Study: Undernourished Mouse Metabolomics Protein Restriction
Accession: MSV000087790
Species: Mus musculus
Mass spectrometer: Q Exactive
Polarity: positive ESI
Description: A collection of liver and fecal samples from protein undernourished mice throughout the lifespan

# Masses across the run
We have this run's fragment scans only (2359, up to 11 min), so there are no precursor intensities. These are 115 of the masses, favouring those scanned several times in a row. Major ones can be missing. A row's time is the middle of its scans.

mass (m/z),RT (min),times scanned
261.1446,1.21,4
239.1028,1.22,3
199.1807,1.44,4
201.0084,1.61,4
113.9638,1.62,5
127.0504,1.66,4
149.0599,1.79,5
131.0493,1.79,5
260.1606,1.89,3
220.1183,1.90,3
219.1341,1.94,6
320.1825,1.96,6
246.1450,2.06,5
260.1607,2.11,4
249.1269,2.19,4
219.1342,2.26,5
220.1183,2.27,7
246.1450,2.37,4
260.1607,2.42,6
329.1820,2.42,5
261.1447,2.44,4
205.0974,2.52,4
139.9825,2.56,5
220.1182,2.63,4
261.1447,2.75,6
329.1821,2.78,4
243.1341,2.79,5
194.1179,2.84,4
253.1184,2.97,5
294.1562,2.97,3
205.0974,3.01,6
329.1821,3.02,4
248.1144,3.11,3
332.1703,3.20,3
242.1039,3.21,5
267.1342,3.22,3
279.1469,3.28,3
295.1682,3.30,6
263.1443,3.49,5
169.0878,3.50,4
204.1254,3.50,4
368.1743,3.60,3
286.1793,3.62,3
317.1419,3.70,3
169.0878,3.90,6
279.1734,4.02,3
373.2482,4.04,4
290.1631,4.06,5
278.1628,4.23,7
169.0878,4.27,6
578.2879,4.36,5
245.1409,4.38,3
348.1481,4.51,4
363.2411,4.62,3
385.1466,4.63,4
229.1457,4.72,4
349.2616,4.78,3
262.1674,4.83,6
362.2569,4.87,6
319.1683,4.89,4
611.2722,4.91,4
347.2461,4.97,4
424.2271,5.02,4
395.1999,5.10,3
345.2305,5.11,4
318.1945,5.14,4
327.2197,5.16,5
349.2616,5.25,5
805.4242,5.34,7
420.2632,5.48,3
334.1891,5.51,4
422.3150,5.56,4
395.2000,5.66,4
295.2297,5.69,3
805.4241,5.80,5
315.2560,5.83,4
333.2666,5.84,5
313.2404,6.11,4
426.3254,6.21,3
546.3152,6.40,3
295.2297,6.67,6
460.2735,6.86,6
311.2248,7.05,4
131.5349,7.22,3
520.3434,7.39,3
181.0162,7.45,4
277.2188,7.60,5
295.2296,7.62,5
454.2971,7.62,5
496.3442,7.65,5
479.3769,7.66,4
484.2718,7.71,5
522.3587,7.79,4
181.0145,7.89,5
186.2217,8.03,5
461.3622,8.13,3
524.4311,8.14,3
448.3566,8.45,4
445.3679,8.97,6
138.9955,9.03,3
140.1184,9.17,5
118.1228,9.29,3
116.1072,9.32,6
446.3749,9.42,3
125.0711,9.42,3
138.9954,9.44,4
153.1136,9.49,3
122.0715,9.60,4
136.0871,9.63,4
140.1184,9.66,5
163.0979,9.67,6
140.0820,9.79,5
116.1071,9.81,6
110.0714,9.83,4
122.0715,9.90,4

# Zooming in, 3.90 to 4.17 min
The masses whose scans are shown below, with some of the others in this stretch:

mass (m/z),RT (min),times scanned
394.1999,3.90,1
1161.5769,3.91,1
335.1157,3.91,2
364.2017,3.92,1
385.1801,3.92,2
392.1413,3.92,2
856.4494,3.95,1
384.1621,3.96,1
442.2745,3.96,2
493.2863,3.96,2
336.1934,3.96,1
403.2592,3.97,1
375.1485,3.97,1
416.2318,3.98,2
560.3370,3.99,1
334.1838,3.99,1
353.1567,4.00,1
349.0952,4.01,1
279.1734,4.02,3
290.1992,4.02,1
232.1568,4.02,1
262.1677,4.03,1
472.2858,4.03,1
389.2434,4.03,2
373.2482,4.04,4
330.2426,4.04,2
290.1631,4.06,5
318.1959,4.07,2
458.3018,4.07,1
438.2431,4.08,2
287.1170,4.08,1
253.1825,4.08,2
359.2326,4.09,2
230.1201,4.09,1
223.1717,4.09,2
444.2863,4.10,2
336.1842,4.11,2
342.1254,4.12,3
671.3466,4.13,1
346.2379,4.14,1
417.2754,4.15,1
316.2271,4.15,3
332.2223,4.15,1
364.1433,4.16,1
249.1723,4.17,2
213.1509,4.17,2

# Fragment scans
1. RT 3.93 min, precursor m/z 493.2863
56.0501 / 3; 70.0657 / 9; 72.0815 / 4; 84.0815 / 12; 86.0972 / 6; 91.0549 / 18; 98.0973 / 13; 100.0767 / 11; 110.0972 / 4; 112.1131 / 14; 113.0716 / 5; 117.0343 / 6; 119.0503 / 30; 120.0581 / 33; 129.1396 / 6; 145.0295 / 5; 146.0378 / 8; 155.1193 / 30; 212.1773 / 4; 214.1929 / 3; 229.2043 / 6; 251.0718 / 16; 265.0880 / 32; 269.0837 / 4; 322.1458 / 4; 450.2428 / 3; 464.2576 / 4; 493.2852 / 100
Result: Likely formula C28H36N4O4 ([M+H]+, ion C28H37N4O4+).
Ranked candidates for C28H36N4O4 [M+H]+: O=C1C2c3cc(ccc3OC2c2ccc(O)cc2)C2CC(O)=NCCCN1CCCCNCCCN2 0.24 | O=C1CC2NCCCNCCCCN(CCCN1)C(=O)C=Cc1ccc(O)c(c1)Oc1ccc2cc1 0.20 | O=C1CC2NCCCNCCCCN(CCCN1)C(=O)C1c3c(cccc32)OC1c1ccc(O)cc1 0.06 | O=C1CC2NCCCCNCCCN(CCCN1)C(=O)C1c3cc2ccc3OC1c1ccc(O)cc1 0.03 | none of these 0.47
Peaks: 56.0501: C3H6N+ | 70.0657: C4H8N+ | 72.0815: C4H10N+ | 84.0815: C5H10N+ | 86.0972: C5H12N+ | 91.0549: C7H7+ | 98.0973: C6H12N+ | 100.0767: C5H10NO+ | 110.0972: C7H12N+ | 112.1131: C7H14N+ | 113.0716: C5H9N2O+ | 117.0343: C8H5O+ | 119.0503: C8H7O+ | 129.1396: C7H17N2+ | 145.0295: C9H5O2+ | 155.1193: C8H15N2O+ | 212.1773: C11H22N3O+ | 214.1929: C11H24N3O+ | 229.2043: C11H25N4O+ | 251.0718: C16H11O3+ | 265.0880: C17H13O3+ | 322.1458: C20H20NO3+ (loss of C8H17N3O) | 450.2428: C26H32N3O4+ (loss of C2H5N) | 464.2576: C27H34N3O4+ (loss of CH3N) | 493.2852: C28H37N4O4+ precursor

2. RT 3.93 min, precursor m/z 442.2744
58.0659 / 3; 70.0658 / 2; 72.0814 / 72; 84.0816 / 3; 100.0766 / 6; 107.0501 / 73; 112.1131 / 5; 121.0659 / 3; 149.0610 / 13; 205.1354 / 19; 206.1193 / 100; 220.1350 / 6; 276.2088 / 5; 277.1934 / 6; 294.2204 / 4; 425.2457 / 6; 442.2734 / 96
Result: Likely formula C25H35N3O4 ([M+H]+, ion C25H36N3O4+).
Ranked candidates for C25H35N3O4 [M+H]+: NCCCCN(CCCNC(=O)CCc1ccc(O)cc1)C(=O)CCc1ccc(O)cc1 (in silico) 0.17 | O=C(CCc1ccc(O)cc1)NCCCCNCCCNC(=O)CCc1ccc(O)cc1 (in silico) 0.03 | none of these 0.80
Peaks: 72.0814: C4H10N+ | 100.0766: C5H10NO+ | 107.0501: C7H7O+ | 112.1131: C7H14N+ | 149.0610: C9H9O2+ | 205.1354: C12H17N2O+ | 206.1193: C12H16NO2+ | 220.1350: C13H18NO2+ | 276.2088: C16H26N3O+ (loss of C9H10O3) | 277.1934: C16H25N2O2+ (loss of C9H11NO2) | 425.2457: C25H33N2O4+ (loss of NH3) | 442.2734: C25H36N3O4+ precursor

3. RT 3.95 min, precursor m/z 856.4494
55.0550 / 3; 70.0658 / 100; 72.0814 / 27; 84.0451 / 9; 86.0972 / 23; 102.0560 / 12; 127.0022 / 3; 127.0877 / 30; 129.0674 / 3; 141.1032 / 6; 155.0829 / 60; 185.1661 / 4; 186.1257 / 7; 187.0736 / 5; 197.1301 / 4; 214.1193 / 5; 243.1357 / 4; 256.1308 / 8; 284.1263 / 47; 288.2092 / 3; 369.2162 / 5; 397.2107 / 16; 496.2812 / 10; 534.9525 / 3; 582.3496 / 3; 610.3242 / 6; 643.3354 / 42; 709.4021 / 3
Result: Likely formula C37H61N9O14 ([M+H]+, ion C37H62N9O14+). This scan alone may not settle the call.
Peaks: 70.0658: C4H8N+ | 72.0814: C4H10N+ | 84.0451: C4H6NO+ | 86.0972: C5H12N+ | 102.0560: C4H8NO2+ | 127.0877: C6H11N2O+ | 141.1032: C7H13N2O+ | 155.0829: C7H11N2O2+ | 185.1661: C10H21N2O+ | 186.1257: C8H16N3O2+

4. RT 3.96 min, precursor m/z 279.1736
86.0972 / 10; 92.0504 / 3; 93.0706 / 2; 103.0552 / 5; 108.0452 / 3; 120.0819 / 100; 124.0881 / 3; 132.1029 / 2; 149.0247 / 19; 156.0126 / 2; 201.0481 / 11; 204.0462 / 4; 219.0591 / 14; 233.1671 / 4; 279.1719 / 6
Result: Tentatively H-Ile-Phe, CCC(C)C(N)C(=O)NC(Cc1ccccc1)C(=O)O or a related isomer (C15H22N2O3, [M+H]+). This scan alone may not settle the call.
Ranked candidates for C15H22N2O3 [M+H]+: H-Ile-Phe, CCC(C)C(N)C(=O)NC(Cc1ccccc1)C(=O)O 0.22 | H-Leu-Phe-OH, CC(C)CC(N)C(=O)NC(Cc1ccccc1)C(=O)O 0.14 | none of these 0.64
Peaks: 86.0972: C5H12N+ (loss of C10H11NO3) | 103.0552: C8H7+ (loss of C7H16N2O3) | 120.0819: C8H10N+ (loss of C7H13NO3) | 149.0247: C8H5O3+ (loss of C7H18N2) | 233.1671: C14H21N2O+ (loss of CH2O2) | 279.1719: C15H23N2O3+ precursor

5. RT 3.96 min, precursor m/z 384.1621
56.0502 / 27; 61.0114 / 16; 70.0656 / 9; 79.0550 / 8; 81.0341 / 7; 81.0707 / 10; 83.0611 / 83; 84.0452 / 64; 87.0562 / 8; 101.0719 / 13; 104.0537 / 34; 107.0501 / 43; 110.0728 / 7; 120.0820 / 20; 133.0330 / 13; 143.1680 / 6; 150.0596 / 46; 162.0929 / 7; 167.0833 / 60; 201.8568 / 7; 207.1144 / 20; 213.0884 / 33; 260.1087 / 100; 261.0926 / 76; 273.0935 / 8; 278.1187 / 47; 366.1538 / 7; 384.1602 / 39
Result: Low-mass fragments fit 101.0719 C4H9N2O+, 87.0562 C3H7N2O+, 70.0656 C4H8N+, 56.0502 C3H6N+. Tentative formulas, best first: C17H26N3O5S+ 0.31.

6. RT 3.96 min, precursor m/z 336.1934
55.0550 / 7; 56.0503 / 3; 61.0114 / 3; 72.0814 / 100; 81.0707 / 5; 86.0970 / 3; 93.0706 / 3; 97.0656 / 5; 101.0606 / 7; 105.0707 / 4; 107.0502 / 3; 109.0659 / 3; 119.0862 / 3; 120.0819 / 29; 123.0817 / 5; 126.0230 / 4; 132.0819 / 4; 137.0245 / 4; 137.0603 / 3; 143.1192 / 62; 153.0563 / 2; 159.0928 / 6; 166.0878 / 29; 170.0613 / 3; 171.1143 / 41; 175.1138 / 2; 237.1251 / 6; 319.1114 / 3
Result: Tentatively Ala-Val-Phe, CC(N)C(=O)NC(C(=O)NC(Cc1ccccc1)C(=O)O)C(C)C or a related isomer (C17H25N3O4, [M+H]+).
Ranked candidates for C17H25N3O4 [M+H]+: Ala-Val-Phe, CC(N)C(=O)NC(C(=O)NC(Cc1ccccc1)C(=O)O)C(C)C 0.25 | Val-Ala-Phe, CC(NC(=O)C(N)C(C)C)C(=O)NC(Cc1ccccc1)C(=O)O 0.07 | none of these 0.68
Peaks: 55.0550: C4H7+ | 72.0814: C4H10N+ | 81.0707: C6H9+ | 97.0656: C6H9O+ | 101.0606: C5H9O2+ | 120.0819: C8H10N+ | 123.0817: C8H11O+ | 137.0245: C7H5O3+ (loss of C10H21N3O) | 143.1192: C7H15N2O+ (loss of C10H11NO3) | 159.0928: C10H11N2+ (loss of C7H15NO4) | 166.0878: C9H12NO2+ (loss of C8H14N2O2) | 171.1143: C8H15N2O2+ (loss of C9H11NO2) | 237.1251: C12H17N2O3+ (loss of C5H9NO)

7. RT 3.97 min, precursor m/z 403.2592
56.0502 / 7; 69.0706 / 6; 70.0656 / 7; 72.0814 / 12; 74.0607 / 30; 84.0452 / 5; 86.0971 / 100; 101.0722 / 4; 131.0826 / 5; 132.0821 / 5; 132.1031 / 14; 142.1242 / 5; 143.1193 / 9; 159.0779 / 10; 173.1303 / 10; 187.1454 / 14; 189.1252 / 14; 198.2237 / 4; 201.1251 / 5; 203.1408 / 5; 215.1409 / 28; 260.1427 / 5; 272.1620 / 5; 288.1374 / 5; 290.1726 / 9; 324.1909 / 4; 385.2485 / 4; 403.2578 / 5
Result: Likely formula C18H34N4O6 ([M+H]+, ion C18H35N4O6+). This scan alone may not settle the call.
Peaks: 56.0502: C3H6N+ | 69.0706: C5H9+ | 70.0656: C4H8N+ | 72.0814: C4H10N+ | 74.0607: C3H8NO+ | 84.0452: C4H6NO+ | 86.0971: C5H12N+ | 131.0826: C5H11N2O2+ | 132.0821: C9H10N+ | 132.1031: C6H14NO2+ | 142.1242: C8H16NO+ | 143.1193: C7H15N2O+ | 159.0779: C6H11N2O3+ | 173.1303: C8H17N2O2+ | 187.1454: C9H19N2O2+ | 189.1252: C8H17N2O3+ | 201.1251: C9H17N2O3+ | 203.1408: C9H19N2O3+ | 215.1409: C10H19N2O3+ (loss of C8H16N2O3) | 272.1620: C12H22N3O4+ (loss of C6H13NO2) | 290.1726: C12H24N3O5+ (loss of C6H11NO) | 324.1909: C16H26N3O4+ | 385.2485: C18H33N4O5+ (loss of H2O) | 403.2578: C18H35N4O6+ precursor

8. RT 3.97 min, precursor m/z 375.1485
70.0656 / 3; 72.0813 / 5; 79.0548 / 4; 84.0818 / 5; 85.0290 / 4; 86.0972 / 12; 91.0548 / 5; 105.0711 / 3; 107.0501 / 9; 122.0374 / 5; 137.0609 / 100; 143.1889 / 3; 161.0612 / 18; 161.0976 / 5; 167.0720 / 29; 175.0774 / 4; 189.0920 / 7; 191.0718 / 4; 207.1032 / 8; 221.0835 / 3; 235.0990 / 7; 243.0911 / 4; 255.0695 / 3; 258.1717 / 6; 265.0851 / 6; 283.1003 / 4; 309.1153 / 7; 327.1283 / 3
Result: Low-mass fragments fit 86.0972 C5H12N+. Tentative formulas, best first: C19H24N2O4P+ 0.12.

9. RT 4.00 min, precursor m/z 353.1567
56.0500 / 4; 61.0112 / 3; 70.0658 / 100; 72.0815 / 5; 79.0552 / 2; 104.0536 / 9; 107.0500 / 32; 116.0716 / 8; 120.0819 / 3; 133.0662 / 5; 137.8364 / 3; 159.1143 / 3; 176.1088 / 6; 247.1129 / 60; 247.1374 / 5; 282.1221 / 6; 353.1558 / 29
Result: Low-mass fragments fit 116.0716 C5H10NO2+, 72.0815 C4H10N+, 70.0658 C4H8N+. Possible markers: 70.0658 (proline immonium).

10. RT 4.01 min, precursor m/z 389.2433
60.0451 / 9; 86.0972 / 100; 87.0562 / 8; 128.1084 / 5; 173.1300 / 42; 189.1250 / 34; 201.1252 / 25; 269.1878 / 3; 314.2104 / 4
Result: Likely formula C17H32N4O6 ([M+H]+, ion C17H33N4O6+).
Peaks: 60.0451: C2H6NO+ | 86.0972: C5H12N+ | 87.0562: C3H7N2O+ | 128.1084: C7H14NO+ | 173.1300: C8H17N2O2+ | 189.1250: C8H17N2O3+ | 201.1252: C9H17N2O3+ (loss of C8H16N2O3) | 314.2104: C15H28N3O4+ (loss of C2H5NO2)

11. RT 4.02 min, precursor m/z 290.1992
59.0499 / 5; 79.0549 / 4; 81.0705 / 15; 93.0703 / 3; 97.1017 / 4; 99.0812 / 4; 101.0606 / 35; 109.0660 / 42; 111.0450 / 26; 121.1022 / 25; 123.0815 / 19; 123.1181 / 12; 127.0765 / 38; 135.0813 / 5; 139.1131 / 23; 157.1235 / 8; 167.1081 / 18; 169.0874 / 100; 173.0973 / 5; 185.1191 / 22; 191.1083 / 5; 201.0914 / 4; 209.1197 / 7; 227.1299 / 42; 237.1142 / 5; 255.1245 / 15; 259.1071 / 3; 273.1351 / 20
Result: Best ion formula, uncertain: C14H28NO5+.
Peaks: 59.0499: C3H7O+ | 81.0705: C6H9+ | 99.0812: C6H11O+ (loss of C8H17NO4) | 101.0606: C5H9O2+ (loss of C9H19NO3) | 109.0660: C7H9O+ | 111.0450: C6H7O2+ | 121.1022: C9H13+ | 123.0815: C8H11O+ | 123.1181: C9H15+ (loss of C5H13NO5) | 127.0765: C7H11O2+ (loss of C7H17NO3) | 135.0813: C9H11O+ | 139.1131: C9H15O+ (loss of C5H13NO4) | 157.1235: C9H17O2+ (loss of C5H11NO3) | 173.0973: C12H13O+ | 185.1191: C10H17O3+ (loss of C4H11NO2) | 191.1083: C12H15O2+ | 209.1197: C12H17O3+ | 227.1299: C12H19O4+

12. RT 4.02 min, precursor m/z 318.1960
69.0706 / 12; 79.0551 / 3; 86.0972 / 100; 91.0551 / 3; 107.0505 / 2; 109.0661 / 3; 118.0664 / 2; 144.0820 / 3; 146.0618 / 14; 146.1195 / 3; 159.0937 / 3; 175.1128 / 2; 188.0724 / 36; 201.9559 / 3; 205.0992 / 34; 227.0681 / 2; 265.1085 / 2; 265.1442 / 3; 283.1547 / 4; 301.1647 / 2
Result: Low-mass fragments fit 86.0972 C5H12N+, 69.0706 C5H9+. Possible markers: 86.0972 (leucine or isoleucine immonium).

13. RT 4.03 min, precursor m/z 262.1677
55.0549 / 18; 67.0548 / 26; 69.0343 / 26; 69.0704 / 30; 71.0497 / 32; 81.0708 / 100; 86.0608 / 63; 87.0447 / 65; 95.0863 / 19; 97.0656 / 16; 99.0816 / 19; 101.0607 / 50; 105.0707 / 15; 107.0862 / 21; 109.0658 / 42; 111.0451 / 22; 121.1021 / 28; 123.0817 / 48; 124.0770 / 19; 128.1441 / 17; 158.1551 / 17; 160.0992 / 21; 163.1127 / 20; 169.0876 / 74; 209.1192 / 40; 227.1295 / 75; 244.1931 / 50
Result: Best ion formula, uncertain: C12H24NO5+.
Peaks: 55.0549: C4H7+ | 67.0548: C5H7+ (loss of C7H17NO5) | 69.0343: C4H5O+ (loss of C8H19NO4) | 69.0704: C5H9+ (loss of C7H15NO5) | 71.0497: C4H7O+ (loss of C8H17NO4) | 81.0708: C6H9+ (loss of C6H15NO5) | 87.0447: C4H7O2+ (loss of C8H17NO3) | 95.0863: C7H11+ (loss of C5H13NO5) | 97.0656: C6H9O+ (loss of C6H15NO4) | 99.0816: C6H11O+ (loss of C6H13NO4) | 101.0607: C5H9O2+ (loss of C7H15NO3) | 105.0707: C8H9+ | 107.0862: C8H11+ | 109.0658: C7H9O+ | 111.0451: C6H7O2+ | 121.1021: C9H13+ | 123.0817: C8H11O+ | 158.1551: C9H20NO+ (loss of C3H4O4) | 160.0992: C7H14NO3+ (loss of C5H10O2) | 163.1127: C11H15O+ | 169.0876: C9H13O3+ | 209.1192: C12H17O3+ (loss of 2 H2O + NH3) | 227.1295: C12H19O4+ (loss of H2O + NH3)

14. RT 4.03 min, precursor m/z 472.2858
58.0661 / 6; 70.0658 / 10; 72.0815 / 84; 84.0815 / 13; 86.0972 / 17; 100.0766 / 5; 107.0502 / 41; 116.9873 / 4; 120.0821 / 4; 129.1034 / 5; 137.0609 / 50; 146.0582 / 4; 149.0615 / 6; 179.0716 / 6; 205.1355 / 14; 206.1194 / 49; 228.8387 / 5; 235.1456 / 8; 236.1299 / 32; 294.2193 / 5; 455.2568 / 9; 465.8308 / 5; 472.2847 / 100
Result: Likely formula C26H37N3O5 ([M+H]+, ion C26H38N3O5+). Likely class: Phenols. This scan alone may not settle the call.
Ranked candidates for C26H37N3O5 [M+H]+: COc1cc(CCC(=O)NCCCN(CCCCN)C(=O)CCc2ccc(O)cc2)ccc1O (in silico) 0.11 | COc1cc(CCC(=O)N(CCCCN)CCCNC(=O)CCc2ccc(O)cc2)ccc1O (in silico) 0.04 | none of these 0.85
Peaks: 58.0661: C3H8N+ | 70.0658: C4H8N+ | 72.0815: C4H10N+ | 84.0815: C5H10N+ | 86.0972: C5H12N+ | 100.0766: C5H10NO+ | 107.0502: C7H7O+ | 120.0821: C8H10N+ | 129.1034: C6H13N2O+ | 137.0609: C8H9O2+ | 146.0582: C4H8N3O3+ | 149.0615: C9H9O2+ | 179.0716: C10H11O3+ | 205.1355: C12H17N2O+ | 206.1194: C12H16NO2+ | 235.1456: C13H19N2O2+ | 236.1299: C13H18NO3+ | 294.2193: C16H28N3O2+ (loss of C10H10O3) | 455.2568: C26H35N2O5+ (loss of NH3) | 472.2847: C26H38N3O5+ precursor

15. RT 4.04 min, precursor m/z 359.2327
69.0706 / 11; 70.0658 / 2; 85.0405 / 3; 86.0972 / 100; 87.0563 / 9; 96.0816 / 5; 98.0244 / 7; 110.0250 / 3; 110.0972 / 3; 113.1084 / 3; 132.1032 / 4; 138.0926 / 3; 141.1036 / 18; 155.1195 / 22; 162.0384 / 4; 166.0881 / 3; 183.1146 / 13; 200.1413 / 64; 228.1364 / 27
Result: Tentatively Leu-Asn-Ile, CCC(C)C(NC(=O)C(CC(N)=O)NC(=O)C(N)CC(C)C)C(=O)O or a related isomer (C16H30N4O5, [M+H]+). This scan alone may not settle the call.
Ranked candidates for C16H30N4O5 [M+H]+: Leu-Asn-Ile, CCC(C)C(NC(=O)C(CC(N)=O)NC(=O)C(N)CC(C)C)C(=O)O 0.14 | Ile-Asn-Ile, CCC(C)C(N)C(=O)NC(CC(N)=O)C(=O)NC(C(=O)O)C(C)CC 0.09 | Ile-Asn-Leu, CCC(C)C(N)C(=O)NC(CC(N)=O)C(=O)NC(CC(C)C)C(=O)O 0.05 | Leu-Asn-Leu, CC(C)CC(N)C(=O)NC(CC(N)=O)C(=O)NC(CC(C)C)C(=O)O 0.05 | none of these 0.67
Peaks: 69.0706: C5H9+ | 86.0972: C5H12N+ | 87.0563: C3H7N2O+ | 96.0816: C6H10N+ | 98.0244: C4H4NO2+ | 132.1032: C6H14NO2+ | 141.1036: C7H13N2O+ | 155.1195: C8H15N2O+ | 183.1146: C9H15N2O2+ (loss of C7H16N2O3) | 200.1413: C9H18N3O2+ (loss of C7H13NO3) | 228.1364: C10H18N3O3+ (loss of C6H13NO2)

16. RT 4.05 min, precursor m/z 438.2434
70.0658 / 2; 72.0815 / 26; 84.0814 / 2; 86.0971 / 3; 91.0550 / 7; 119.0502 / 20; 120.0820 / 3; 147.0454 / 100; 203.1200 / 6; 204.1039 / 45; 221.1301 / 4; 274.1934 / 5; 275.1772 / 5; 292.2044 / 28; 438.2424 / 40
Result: Tentatively Dicoumaroyl Spermidine, O=C(C=Cc1ccc(O)cc1)NCCCCNCCCNC(=O)C=Cc1ccc(O)cc1 (C25H31N3O4, [M+H]+).
Ranked candidates for C25H31N3O4 [M+H]+: Dicoumaroyl Spermidine, O=C(C=Cc1ccc(O)cc1)NCCCCNCCCNC(=O)C=Cc1ccc(O)cc1 0.53 | O=C1CC(c2ccc(O)cc2)NCCCN(C(=O)C=Cc2ccc(O)cc2)CCCCN1 0.09 | O=C1CC(c2ccc(O)cc2)NCCCCN(C(=O)C=Cc2ccc(O)cc2)CCCN1 (in silico) 0.03 | none of these 0.35
Peaks: 72.0815: C4H10N+ | 91.0550: C7H7+ | 119.0502: C8H7O+ | 147.0454: C9H7O2+ | 203.1200: C12H15N2O+ | 204.1039: C12H14NO2+ | 274.1934: C16H24N3O+ (loss of C9H8O3) | 275.1772: C16H23N2O2+ (loss of C9H9NO2) | 292.2044: C16H26N3O2+ (loss of C9H6O2) | 438.2424: C25H32N3O4+ precursor

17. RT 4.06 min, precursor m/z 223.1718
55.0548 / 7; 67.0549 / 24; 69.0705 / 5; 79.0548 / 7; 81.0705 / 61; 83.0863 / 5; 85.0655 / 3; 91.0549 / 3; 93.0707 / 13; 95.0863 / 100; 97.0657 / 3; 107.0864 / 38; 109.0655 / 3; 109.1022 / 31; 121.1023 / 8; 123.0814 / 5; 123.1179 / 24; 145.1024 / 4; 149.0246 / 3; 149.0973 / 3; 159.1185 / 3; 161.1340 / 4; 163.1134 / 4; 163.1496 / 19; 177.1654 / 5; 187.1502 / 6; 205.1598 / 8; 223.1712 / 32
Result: Likely formula C14H22O2 ([M+H]+, ion C14H23O2+).
Peaks: 55.0548: C4H7+ (loss of C10H16O2) | 67.0549: C5H7+ (loss of C9H16O2) | 69.0705: C5H9+ (loss of C9H14O2) | 79.0548: C6H7+ (loss of C8H16O2) | 81.0705: C6H9+ (loss of C8H14O2) | 83.0863: C6H11+ (loss of C8H12O2) | 93.0707: C7H9+ (loss of C7H14O2) | 95.0863: C7H11+ (loss of C7H12O2) | 107.0864: C8H11+ (loss of C6H12O2) | 109.1022: C8H13+ (loss of C6H10O2) | 121.1023: C9H13+ (loss of C5H10O2) | 123.0814: C8H11O+ (loss of C6H12O) | 123.1179: C9H15+ (loss of C5H8O2) | 161.1340: C12H17+ (loss of C2H6O2) | 163.1134: C11H15O+ (loss of C3H8O) | 163.1496: C12H19+ (loss of C2H4O2) | 177.1654: C13H21+ (loss of CH2O2) | 187.1502: C14H19+ (loss of 2 H2O) | 205.1598: C14H21O+ (loss of H2O) | 223.1712: C14H23O2+ precursor

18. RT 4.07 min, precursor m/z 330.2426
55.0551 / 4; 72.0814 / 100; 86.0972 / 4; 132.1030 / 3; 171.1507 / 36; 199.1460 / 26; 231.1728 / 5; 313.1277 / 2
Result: Likely formula C16H31N3O4 ([M+H]+, ion C16H32N3O4+). This scan alone may not settle the call.
Peaks: 55.0551: C4H7+ | 72.0814: C4H10N+ | 171.1507: C9H19N2O+ (loss of C7H13NO3) | 199.1460: C10H19N2O2+ (loss of C6H13NO2) | 231.1728: C11H23N2O3+ (loss of C5H9NO)

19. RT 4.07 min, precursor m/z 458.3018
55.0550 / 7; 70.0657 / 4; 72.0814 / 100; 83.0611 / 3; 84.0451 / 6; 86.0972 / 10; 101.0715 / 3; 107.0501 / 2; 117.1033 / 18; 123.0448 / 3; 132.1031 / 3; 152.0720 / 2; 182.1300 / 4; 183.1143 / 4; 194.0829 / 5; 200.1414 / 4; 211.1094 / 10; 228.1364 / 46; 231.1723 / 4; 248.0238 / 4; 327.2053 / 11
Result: Likely formula C21H39N5O6 ([M+H]+, ion C21H40N5O6+). This scan alone may not settle the call.
Peaks: 55.0550: C4H7+ | 70.0657: C4H8N+ | 72.0814: C4H10N+ | 84.0451: C4H6NO+ | 86.0972: C5H12N+ | 117.1033: C5H13N2O+ | 183.1143: C9H15N2O2+ | 194.0829: C10H12NO3+ | 211.1094: C10H15N2O3+ | 228.1364: C10H18N3O3+

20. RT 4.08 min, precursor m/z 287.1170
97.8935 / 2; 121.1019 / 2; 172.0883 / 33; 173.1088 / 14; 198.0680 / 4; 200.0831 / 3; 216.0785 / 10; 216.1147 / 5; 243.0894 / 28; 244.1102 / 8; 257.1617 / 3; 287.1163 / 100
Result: [M+H]+ of C14H14N4O3, probably 10-(2-hydroxyethyl)-7,8-dimethylbenzo[g]pteridine-2,4-dione, Cc1cc2nc3c(=O)[nH]c(=O)nc-3n(CCO)c2cc1C.
Ranked candidates for C14H14N4O3 [M+H]+: 10-(2-hydroxyethyl)-7,8-dimethylbenzo[g]pteridine-2,4-dione, Cc1cc2nc3c(=O)[nH]c(=O)nc-3n(CCO)c2cc1C 0.75 | none of these 0.25
Peaks: 172.0883: C10H10N3+ (loss of C4H5NO3) | 173.1088: C11H13N2+ (loss of C3H2N2O3) | 198.0680: C11H8N3O+ (loss of C3H7NO2) | 200.0831: C11H10N3O+ (loss of C3H5NO2) | 216.0785: C11H10N3O2+ (loss of C3H5NO) | 216.1147: C12H14N3O+ (loss of C2HNO2) | 243.0894: C12H11N4O2+ (loss of C2H4O) | 244.1102: C13H14N3O2+ (loss of HNCO) | 287.1163: C14H15N4O3+ precursor

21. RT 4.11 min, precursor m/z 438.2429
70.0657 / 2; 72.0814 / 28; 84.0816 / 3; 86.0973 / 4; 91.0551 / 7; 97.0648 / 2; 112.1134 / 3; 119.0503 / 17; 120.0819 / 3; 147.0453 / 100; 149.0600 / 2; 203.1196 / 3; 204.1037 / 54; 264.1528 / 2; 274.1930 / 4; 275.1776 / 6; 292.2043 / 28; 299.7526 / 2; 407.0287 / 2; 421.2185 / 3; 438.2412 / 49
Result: C25H31N3O4, [M+H]+: Dicoumaroyl Spermidine or an isomer (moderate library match). O=C(C=Cc1ccc(O)cc1)NCCCCNCCCNC(=O)C=Cc1ccc(O)cc1.
Peaks: 72.0814: C4H10N+ | 119.0503: C8H7O+ | 147.0453: C9H7O2+ | 203.1196: C12H15N2O+ | 204.1037: C12H14NO2+ | 274.1930: C16H24N3O+ (loss of C9H8O3) | 275.1776: C16H23N2O2+ (loss of C9H9NO2) | 292.2043: C16H26N3O2+ (loss of C9H6O2) | 438.2412: C25H32N3O4+ precursor

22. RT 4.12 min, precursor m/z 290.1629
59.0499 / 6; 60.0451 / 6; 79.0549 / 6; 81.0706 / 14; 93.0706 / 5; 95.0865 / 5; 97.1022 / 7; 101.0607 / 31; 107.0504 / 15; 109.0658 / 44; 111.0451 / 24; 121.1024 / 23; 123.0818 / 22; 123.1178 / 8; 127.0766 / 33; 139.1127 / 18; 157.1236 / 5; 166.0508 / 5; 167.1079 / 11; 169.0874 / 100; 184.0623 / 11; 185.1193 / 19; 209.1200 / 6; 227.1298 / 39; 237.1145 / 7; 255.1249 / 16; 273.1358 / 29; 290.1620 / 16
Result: Likely formula C13H20O6 ([M+NH4]+, ion C13H24NO6+). This scan alone may not settle the call.
Peaks: 59.0499: C3H7O+ | 79.0549: C6H7+ | 81.0706: C6H9+ | 93.0706: C7H9+ (loss of C6H15NO6) | 95.0865: C7H11+ (loss of C6H13NO6) | 97.1022: C7H13+ (loss of C6H11NO6) | 101.0607: C5H9O2+ (loss of C8H15NO4) | 107.0504: C7H7O+ | 109.0658: C7H9O+ (loss of C6H15NO5) | 111.0451: C6H7O2+ (loss of C7H17NO4) | 121.1024: C9H13+ (loss of C4H11NO6) | 123.0818: C8H11O+ (loss of C5H13NO5) | 123.1178: C9H15+ (loss of C4H9NO6) | 127.0766: C7H11O2+ (loss of C6H13NO4) | 139.1127: C9H15O+ (loss of C4H9NO5) | 157.1236: C9H17O2+ (loss of C4H7NO4) | 167.1079: C10H15O2+ (loss of C3H9NO4) | 169.0874: C9H13O3+ (loss of C4H11NO3) | 185.1193: C10H17O3+ (loss of C3H7NO3) | 209.1200: C12H17O3+ | 227.1298: C12H19O4+ (loss of CH5NO2) | 237.1145: C13H17O4+ (loss of 2 H2O + NH3) | 255.1249: C13H19O5+ (loss of H2O + NH3) | 273.1358: C13H21O6+ (loss of NH3) | 290.1620: C13H24NO6+ precursor

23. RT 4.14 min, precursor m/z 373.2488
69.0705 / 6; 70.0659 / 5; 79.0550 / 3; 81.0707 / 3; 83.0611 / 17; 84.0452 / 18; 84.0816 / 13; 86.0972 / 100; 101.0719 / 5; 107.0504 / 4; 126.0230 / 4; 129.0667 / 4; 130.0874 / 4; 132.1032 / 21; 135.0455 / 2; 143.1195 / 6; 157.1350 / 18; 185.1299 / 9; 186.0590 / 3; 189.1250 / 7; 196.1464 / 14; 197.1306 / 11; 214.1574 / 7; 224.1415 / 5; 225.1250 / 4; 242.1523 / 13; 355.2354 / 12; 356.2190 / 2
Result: Best ion formula, uncertain: C22H33N2O3+.
Peaks: 69.0705: C5H9+ | 70.0659: C4H8N+ | 83.0611: C4H7N2+ | 84.0452: C4H6NO+ | 84.0816: C5H10N+ | 86.0972: C5H12N+ | 101.0719: C4H9N2O+ | 107.0504: C7H7O+ | 130.0874: C6H12NO2+ | 132.1032: C6H14NO2+ | 143.1195: C7H15N2O+ | 157.1350: C8H17N2O+ | 185.1299: C9H17N2O2+ (loss of C13H16O) | 189.1250: C8H17N2O3+ (loss of C14H16) | 197.1306: C10H17N2O2+ (loss of C12H16O) | 225.1250: C11H17N2O3+ (loss of C11H16)

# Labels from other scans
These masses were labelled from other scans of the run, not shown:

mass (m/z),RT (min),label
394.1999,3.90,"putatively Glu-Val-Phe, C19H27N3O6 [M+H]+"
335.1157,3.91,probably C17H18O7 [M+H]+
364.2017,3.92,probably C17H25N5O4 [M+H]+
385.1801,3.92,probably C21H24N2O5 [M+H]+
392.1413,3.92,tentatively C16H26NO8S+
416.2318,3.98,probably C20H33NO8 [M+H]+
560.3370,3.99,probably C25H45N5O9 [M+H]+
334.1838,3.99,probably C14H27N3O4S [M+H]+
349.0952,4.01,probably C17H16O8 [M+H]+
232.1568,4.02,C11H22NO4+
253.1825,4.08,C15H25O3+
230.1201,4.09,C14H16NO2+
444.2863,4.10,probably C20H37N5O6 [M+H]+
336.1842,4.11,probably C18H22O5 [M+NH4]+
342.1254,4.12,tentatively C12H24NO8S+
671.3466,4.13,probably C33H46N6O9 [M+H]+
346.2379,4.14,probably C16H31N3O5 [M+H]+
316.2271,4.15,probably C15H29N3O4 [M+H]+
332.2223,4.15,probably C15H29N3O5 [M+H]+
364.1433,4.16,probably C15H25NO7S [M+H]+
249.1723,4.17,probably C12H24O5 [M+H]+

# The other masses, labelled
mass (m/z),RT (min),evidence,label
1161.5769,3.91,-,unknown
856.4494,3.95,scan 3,probably C37H61N9O14 [M+H]+
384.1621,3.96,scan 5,unknown
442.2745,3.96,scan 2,probably C25H35N3O4 [M+H]+
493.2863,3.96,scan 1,probably C28H36N4O4 [M+H]+
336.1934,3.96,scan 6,"tentatively Ala-Val-Phe or an isomer, C17H25N3O4 [M+H]+"
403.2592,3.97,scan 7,probably C18H34N4O6 [M+H]+
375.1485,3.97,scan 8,unknown
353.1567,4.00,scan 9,unknown
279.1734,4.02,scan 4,"tentatively H-Ile-Phe or an isomer, C15H22N2O3 [M+H]+"
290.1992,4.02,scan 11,tentatively C14H28NO5+
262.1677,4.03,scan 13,tentatively C12H24NO5+
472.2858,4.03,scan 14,probably C26H37N3O5 [M+H]+
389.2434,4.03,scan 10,probably C17H32N4O6 [M+H]+
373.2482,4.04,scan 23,tentatively C22H33N2O3+
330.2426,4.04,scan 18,probably C16H31N3O4 [M+H]+
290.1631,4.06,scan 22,probably C13H20O6 [M+NH4]+
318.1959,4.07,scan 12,unknown
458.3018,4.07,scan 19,probably C21H39N5O6 [M+H]+
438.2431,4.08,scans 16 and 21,"tentatively Dicoumaroyl Spermidine, C25H31N3O4 [M+H]+"
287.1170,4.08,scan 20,"likely 10-(2-hydroxyethyl)-7,8-dimethylbenzo[g]pteridine-2,4-dione, C14H14N4O3 [M+H]+"
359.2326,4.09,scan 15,"tentatively Leu-Asn-Ile or an isomer, C16H30N4O5 [M+H]+"
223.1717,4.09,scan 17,probably C14H22O2 [M+H]+
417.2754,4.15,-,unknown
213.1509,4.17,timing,probably [M+H-2H2O]+ of the molecule that gives 249.1723 (C12H24O5)

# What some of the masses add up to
- At 4.17 min, 2 masses probably come from one molecule, C12H24O5: 249.1723 [M+H]+ and 213.1509 [M+H-2H2O]+.